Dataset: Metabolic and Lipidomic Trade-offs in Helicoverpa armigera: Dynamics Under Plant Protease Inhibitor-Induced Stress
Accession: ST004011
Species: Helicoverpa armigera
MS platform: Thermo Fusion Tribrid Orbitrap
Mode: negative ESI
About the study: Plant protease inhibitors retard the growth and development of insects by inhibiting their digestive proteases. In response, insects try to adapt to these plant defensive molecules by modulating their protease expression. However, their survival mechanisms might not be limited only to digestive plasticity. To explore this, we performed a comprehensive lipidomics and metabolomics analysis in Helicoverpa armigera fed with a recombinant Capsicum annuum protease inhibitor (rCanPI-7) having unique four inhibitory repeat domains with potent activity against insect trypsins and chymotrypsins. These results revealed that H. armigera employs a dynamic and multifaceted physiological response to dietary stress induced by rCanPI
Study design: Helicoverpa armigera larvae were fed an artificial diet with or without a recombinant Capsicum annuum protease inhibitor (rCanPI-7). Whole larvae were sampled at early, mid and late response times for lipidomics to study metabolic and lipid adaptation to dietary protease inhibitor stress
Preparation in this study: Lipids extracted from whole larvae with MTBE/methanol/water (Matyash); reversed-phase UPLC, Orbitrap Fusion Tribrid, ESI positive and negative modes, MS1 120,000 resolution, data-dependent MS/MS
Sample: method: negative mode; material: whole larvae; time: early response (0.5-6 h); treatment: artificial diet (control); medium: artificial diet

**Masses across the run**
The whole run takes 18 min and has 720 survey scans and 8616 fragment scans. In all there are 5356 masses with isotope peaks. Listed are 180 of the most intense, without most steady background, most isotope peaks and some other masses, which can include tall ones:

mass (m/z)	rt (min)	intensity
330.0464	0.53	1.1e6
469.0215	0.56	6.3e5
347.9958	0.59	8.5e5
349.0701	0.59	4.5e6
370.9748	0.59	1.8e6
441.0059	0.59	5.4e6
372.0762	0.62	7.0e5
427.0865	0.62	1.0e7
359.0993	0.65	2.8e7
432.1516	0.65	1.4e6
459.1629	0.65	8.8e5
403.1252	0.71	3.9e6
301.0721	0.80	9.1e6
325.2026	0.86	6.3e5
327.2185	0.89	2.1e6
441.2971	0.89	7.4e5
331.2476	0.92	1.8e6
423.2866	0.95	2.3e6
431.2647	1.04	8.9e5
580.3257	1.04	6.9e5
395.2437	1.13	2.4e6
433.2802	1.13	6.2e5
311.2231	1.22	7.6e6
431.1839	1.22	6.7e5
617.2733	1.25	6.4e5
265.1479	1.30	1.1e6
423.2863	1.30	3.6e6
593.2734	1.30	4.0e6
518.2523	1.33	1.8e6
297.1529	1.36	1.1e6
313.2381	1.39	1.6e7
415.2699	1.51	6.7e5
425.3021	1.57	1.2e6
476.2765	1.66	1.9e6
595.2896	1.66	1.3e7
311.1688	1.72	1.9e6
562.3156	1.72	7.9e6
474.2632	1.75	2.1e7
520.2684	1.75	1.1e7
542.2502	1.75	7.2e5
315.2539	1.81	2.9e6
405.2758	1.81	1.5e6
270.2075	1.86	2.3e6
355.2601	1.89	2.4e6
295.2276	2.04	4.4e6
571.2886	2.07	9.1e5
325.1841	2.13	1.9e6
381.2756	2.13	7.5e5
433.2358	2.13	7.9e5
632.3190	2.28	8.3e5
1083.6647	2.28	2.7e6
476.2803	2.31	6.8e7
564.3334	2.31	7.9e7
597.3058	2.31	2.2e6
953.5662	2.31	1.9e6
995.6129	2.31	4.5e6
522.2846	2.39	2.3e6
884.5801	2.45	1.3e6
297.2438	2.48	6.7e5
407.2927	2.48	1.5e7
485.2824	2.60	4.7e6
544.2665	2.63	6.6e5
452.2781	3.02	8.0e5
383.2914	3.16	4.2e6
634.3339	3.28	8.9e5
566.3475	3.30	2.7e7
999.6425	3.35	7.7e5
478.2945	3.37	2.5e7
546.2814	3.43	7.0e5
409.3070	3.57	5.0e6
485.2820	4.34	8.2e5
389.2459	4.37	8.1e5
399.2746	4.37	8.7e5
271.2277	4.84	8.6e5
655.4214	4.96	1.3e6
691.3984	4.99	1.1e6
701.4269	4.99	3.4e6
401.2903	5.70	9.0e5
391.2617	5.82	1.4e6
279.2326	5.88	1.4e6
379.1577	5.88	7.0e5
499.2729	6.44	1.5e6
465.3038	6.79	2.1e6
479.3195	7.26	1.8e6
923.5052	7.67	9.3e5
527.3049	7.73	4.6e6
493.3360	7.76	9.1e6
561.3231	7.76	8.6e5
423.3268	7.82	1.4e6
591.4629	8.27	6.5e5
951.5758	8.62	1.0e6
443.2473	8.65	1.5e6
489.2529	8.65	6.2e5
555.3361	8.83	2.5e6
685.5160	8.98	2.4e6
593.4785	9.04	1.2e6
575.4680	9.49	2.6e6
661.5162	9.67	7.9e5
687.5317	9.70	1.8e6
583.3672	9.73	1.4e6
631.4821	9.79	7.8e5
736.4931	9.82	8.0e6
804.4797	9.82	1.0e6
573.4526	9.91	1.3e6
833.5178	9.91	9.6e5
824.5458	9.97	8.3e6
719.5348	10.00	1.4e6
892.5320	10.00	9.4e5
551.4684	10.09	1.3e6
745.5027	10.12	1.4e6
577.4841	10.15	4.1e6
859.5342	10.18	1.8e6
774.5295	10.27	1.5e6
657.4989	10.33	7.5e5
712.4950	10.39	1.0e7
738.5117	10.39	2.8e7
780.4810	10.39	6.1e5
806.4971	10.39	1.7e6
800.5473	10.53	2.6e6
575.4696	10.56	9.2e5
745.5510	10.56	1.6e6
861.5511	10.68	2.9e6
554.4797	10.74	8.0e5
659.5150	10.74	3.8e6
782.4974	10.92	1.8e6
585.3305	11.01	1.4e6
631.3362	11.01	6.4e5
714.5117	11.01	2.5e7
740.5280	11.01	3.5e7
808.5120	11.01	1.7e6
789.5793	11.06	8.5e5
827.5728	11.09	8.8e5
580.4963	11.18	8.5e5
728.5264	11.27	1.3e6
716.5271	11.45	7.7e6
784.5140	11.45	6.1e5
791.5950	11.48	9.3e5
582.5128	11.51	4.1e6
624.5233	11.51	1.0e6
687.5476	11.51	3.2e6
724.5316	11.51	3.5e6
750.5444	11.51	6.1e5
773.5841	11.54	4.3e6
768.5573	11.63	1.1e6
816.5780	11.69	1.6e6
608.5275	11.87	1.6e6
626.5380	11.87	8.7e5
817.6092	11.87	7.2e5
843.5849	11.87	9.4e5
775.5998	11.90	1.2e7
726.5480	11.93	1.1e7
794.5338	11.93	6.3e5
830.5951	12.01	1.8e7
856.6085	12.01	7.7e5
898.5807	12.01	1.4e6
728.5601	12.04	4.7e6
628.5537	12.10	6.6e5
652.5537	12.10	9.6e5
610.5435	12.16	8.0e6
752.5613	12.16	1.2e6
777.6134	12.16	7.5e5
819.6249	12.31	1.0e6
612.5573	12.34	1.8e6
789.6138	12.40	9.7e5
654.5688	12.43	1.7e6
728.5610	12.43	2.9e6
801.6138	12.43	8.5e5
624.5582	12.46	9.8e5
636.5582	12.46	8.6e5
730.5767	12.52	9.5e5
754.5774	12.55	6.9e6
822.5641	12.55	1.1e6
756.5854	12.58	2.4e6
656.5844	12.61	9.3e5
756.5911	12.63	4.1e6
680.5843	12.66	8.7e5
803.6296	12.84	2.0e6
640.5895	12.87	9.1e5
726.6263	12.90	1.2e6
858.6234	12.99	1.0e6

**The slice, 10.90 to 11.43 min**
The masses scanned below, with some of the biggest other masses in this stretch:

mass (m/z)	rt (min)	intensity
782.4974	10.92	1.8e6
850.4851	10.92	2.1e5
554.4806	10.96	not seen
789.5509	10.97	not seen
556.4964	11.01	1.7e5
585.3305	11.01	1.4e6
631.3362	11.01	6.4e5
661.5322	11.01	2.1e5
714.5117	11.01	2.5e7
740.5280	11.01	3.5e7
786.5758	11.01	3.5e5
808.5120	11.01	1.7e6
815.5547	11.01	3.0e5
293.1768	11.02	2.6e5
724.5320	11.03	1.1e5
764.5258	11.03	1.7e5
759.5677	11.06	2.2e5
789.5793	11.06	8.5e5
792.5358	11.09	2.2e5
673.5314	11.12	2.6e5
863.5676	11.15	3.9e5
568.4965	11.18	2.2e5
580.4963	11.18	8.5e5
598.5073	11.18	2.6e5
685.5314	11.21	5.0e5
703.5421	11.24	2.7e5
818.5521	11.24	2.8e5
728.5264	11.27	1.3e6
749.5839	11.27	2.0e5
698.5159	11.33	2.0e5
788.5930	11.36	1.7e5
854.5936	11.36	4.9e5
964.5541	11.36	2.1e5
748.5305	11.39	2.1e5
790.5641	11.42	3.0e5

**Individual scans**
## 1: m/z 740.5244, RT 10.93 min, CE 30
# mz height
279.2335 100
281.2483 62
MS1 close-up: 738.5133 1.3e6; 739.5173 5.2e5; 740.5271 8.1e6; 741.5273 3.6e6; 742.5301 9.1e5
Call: Level 3: PE 18:1_18:2 | C41H76NO8P | [M-H]-.
Peak assignments:
- m/z 279.2335 C18H31O2-
- m/z 281.2483 C18H33O2-

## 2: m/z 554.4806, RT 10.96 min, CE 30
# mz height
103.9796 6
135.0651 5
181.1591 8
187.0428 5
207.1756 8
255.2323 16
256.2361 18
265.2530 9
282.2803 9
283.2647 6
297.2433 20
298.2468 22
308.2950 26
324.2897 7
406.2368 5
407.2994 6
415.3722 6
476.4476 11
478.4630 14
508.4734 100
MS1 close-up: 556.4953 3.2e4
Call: The ion is C33H64NO5-. Confidence 1.00. Class: Sphingolipids.
Peak assignments:
- m/z 181.1591 C12H21O-
- m/z 207.1756 C14H23O-
- m/z 255.2323 C16H31O2-
- m/z 265.2530 C18H33O-
- m/z 282.2803 C18H36NO-
- m/z 283.2647 C18H35O2-
- m/z 297.2433 C18H33O3-
- m/z 308.2950 C20H38NO-
- m/z 324.2897 C20H38NO2-
- m/z 476.4476 C31H58NO2- (loss of C2H6O3)
- m/z 478.4630 C31H60NO2- (loss of C2H4O3)
- m/z 508.4734 C32H62NO3- (loss of CH2O2)

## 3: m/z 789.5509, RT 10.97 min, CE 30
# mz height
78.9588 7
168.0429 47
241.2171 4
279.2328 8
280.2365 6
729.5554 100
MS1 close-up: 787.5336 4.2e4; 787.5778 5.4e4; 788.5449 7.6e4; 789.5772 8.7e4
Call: Tentative composition C42H79NO10P-. What was isolated is the M+1 isotope of that ion.

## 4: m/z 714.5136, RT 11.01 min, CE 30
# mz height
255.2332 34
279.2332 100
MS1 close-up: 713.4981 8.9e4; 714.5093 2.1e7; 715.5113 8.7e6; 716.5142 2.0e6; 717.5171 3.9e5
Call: The ion is C39H73NO8P-. Confidence 1.00. Class: Glycerophospholipids.
Peak assignments:
- m/z 255.2332 C16H31O2-
- m/z 279.2332 C18H31O2-

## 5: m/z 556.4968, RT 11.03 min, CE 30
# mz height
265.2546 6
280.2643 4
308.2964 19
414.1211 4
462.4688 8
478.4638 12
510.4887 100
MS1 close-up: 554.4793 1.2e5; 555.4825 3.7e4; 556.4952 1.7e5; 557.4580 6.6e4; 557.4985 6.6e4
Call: The ion is C33H66NO5-. Confidence 0.99. Class: Sphingolipids.
Peak assignments:
- m/z 265.2546 C18H33O-
- m/z 280.2643 C18H34NO-
- m/z 308.2964 C20H38NO-
- m/z 462.4688 C31H60NO- (loss of C2H6O4)
- m/z 478.4638 C31H60NO2- (loss of C2H6O3)
- m/z 510.4887 C32H64NO3- (loss of CH2O2)

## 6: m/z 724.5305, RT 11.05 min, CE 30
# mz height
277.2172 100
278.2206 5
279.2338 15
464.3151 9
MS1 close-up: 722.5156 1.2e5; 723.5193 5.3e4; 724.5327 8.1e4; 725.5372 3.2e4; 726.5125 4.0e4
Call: Lipid PE O-36:4 (C41H76NO7P, [M-H]-); chains and positions are not fixed. Confidence 0.93.
Peak assignments:
- m/z 277.2172 C18H29O2-
- m/z 279.2338 C18H31O2-
- m/z 464.3151 C23H47NO6P-

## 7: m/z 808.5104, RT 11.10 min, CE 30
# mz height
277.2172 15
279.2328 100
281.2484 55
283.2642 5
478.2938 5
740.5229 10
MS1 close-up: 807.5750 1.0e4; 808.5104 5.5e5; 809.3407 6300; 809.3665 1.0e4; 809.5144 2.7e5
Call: Lipid PE 36:3 (C41H76NO8P, [M-H+HCOONa]-); chains and positions are not fixed. This ion alone may not settle the call. Confidence 0.93.
Peak assignments:
- m/z 277.2172 C18H29O2-
- m/z 279.2328 C18H31O2-
- m/z 281.2484 C18H33O2-
- m/z 283.2642 C18H35O2-

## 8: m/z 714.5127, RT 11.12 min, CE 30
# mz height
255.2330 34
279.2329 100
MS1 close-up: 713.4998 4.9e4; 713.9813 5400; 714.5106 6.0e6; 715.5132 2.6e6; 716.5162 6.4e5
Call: Likely formula C39H74NO8P ([M-H]-, ion C39H73NO8P-). Confidence 0.99. Class: Glycerophospholipids.
Peak assignments:
- m/z 255.2330 C16H31O2-
- m/z 279.2329 C18H31O2-

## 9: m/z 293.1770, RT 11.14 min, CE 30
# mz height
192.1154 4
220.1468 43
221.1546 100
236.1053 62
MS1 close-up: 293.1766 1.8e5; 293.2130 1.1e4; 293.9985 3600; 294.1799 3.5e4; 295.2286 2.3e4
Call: Likely formula C17H26O4 ([M-H]-, ion C17H25O4-). Confidence 0.98.
Chance of each structure for C17H26O4 [M-H]-:
- CC(C)(C)C1=CC(O)(CCC(=O)O)C=C(C(C)(C)C)C1=O: 0.36
- CCOC(=O)C1=CC(O)(C(C)(C)C)C(=O)C(C(C)(C)C)=C1: 0.04
- (3,5-ditert-butyl-4-hydroxyphenyl) 3-hydroxypropanoate, CC(C)(C)c1cc(OC(=O)CCO)cc(C(C)(C)C)c1O: 0.04
- not listed: 0.56
Peak assignments:
- m/z 220.1468 C14H20O2-•
- m/z 221.1546 C14H21O2- (loss of C3H4O2)
- m/z 236.1053 C13H16O4-•

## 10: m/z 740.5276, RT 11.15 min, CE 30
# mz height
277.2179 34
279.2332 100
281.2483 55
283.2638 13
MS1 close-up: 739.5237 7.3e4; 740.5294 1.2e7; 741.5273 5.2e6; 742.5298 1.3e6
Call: Level 3: PE 18:1_18:2 | C41H76NO8P | [M-H]-.
Peak assignments:
- m/z 277.2179 C18H29O2-
- m/z 279.2332 C18H31O2-
- m/z 281.2483 C18H33O2-
- m/z 283.2638 C18H35O2-

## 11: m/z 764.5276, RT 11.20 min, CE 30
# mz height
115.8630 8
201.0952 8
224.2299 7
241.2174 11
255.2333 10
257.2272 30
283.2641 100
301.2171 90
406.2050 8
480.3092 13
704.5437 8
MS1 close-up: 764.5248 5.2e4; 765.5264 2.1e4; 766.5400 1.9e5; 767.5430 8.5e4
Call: Likely formula C43H76NO8P ([M-H]-, ion C43H75NO8P-). Confidence 0.97. Class: Glycerophospholipids.
Peak assignments:
- m/z 241.2174 C15H29O2-
- m/z 255.2333 C16H31O2-
- m/z 257.2272 C19H29-
- m/z 283.2641 C18H35O2-
- m/z 301.2171 C20H29O2-
- m/z 480.3092 C23H47NO7P-

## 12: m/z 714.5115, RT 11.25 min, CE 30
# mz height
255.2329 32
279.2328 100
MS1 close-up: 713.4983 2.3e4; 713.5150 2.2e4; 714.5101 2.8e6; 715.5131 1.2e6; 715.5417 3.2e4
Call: Lipid: PE 16:0_18:2 (C39H74NO8P, [M-H]-).
Peak assignments:
- m/z 255.2329 C16H31O2-
- m/z 279.2328 C18H31O2-

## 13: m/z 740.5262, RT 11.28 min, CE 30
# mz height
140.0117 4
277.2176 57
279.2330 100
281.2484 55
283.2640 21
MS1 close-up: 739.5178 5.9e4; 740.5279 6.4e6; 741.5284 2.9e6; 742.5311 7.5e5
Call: [M-H]- of PE 36:3, C41H76NO8P (rule-based lipid annotation).
Peak assignments:
- m/z 140.0117 C2H7NO4P-
- m/z 277.2176 C18H29O2-
- m/z 279.2330 C18H31O2-
- m/z 281.2484 C18H33O2-
- m/z 283.2640 C18H35O2-

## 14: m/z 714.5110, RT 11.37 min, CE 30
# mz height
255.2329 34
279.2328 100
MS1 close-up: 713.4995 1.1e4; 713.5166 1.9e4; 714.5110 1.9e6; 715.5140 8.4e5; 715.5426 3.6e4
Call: [M-H]- of PE 16:0_18:2, C39H74NO8P (rule-based lipid annotation).
Peak assignments:
- m/z 255.2329 C16H31O2-
- m/z 279.2328 C18H31O2-

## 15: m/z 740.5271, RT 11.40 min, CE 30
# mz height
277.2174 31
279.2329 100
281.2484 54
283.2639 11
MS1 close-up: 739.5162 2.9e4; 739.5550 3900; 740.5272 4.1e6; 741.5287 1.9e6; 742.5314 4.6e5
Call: phosphatidylethanolamine; PE 18:1_18:2; C41H76NO8P; [M-H]-.
Peak assignments:
- m/z 277.2174 C18H29O2-
- m/z 279.2329 C18H31O2-
- m/z 281.2484 C18H33O2-
- m/z 283.2639 C18H35O2-

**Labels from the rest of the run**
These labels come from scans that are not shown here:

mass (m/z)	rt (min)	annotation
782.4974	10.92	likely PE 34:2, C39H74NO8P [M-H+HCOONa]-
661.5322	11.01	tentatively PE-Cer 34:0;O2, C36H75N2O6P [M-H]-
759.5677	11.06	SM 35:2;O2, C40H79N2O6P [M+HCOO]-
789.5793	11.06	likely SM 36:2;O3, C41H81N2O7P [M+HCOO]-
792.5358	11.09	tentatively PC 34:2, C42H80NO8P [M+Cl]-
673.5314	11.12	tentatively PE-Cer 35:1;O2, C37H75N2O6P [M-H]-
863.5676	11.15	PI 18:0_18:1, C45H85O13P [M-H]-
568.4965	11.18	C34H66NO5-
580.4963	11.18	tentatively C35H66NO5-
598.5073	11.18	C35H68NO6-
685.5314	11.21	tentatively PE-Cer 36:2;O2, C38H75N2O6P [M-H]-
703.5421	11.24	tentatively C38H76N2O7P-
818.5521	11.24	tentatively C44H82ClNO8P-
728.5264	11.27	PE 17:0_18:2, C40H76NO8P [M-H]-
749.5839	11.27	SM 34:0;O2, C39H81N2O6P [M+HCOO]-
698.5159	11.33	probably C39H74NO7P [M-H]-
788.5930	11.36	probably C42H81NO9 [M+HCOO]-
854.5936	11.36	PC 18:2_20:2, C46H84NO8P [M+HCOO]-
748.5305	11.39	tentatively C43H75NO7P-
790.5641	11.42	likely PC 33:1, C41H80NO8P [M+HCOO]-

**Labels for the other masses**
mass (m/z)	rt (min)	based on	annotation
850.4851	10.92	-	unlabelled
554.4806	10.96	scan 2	C33H64NO5- (not in the survey scan, so doubtful)
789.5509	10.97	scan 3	perhaps an isotope peak of C42H79NO10P- (not in the survey scan, so doubtful)
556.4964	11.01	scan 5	C33H66NO5-
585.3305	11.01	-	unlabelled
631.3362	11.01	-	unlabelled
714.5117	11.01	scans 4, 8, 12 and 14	PE 16:0_18:2, C39H74NO8P [M-H]-
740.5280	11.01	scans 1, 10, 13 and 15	PE 18:1_18:2, C41H76NO8P [M-H]-
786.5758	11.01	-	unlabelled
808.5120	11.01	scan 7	likely PE 36:3, C41H76NO8P [M-H+HCOONa]-
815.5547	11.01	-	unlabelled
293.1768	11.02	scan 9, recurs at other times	probably C17H26O4 [M-H]- (perhaps background, or a peak's tail)
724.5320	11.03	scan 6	PE O-36:4, C41H76NO7P [M-H]-
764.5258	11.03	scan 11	probably C43H76NO8P [M-H]-
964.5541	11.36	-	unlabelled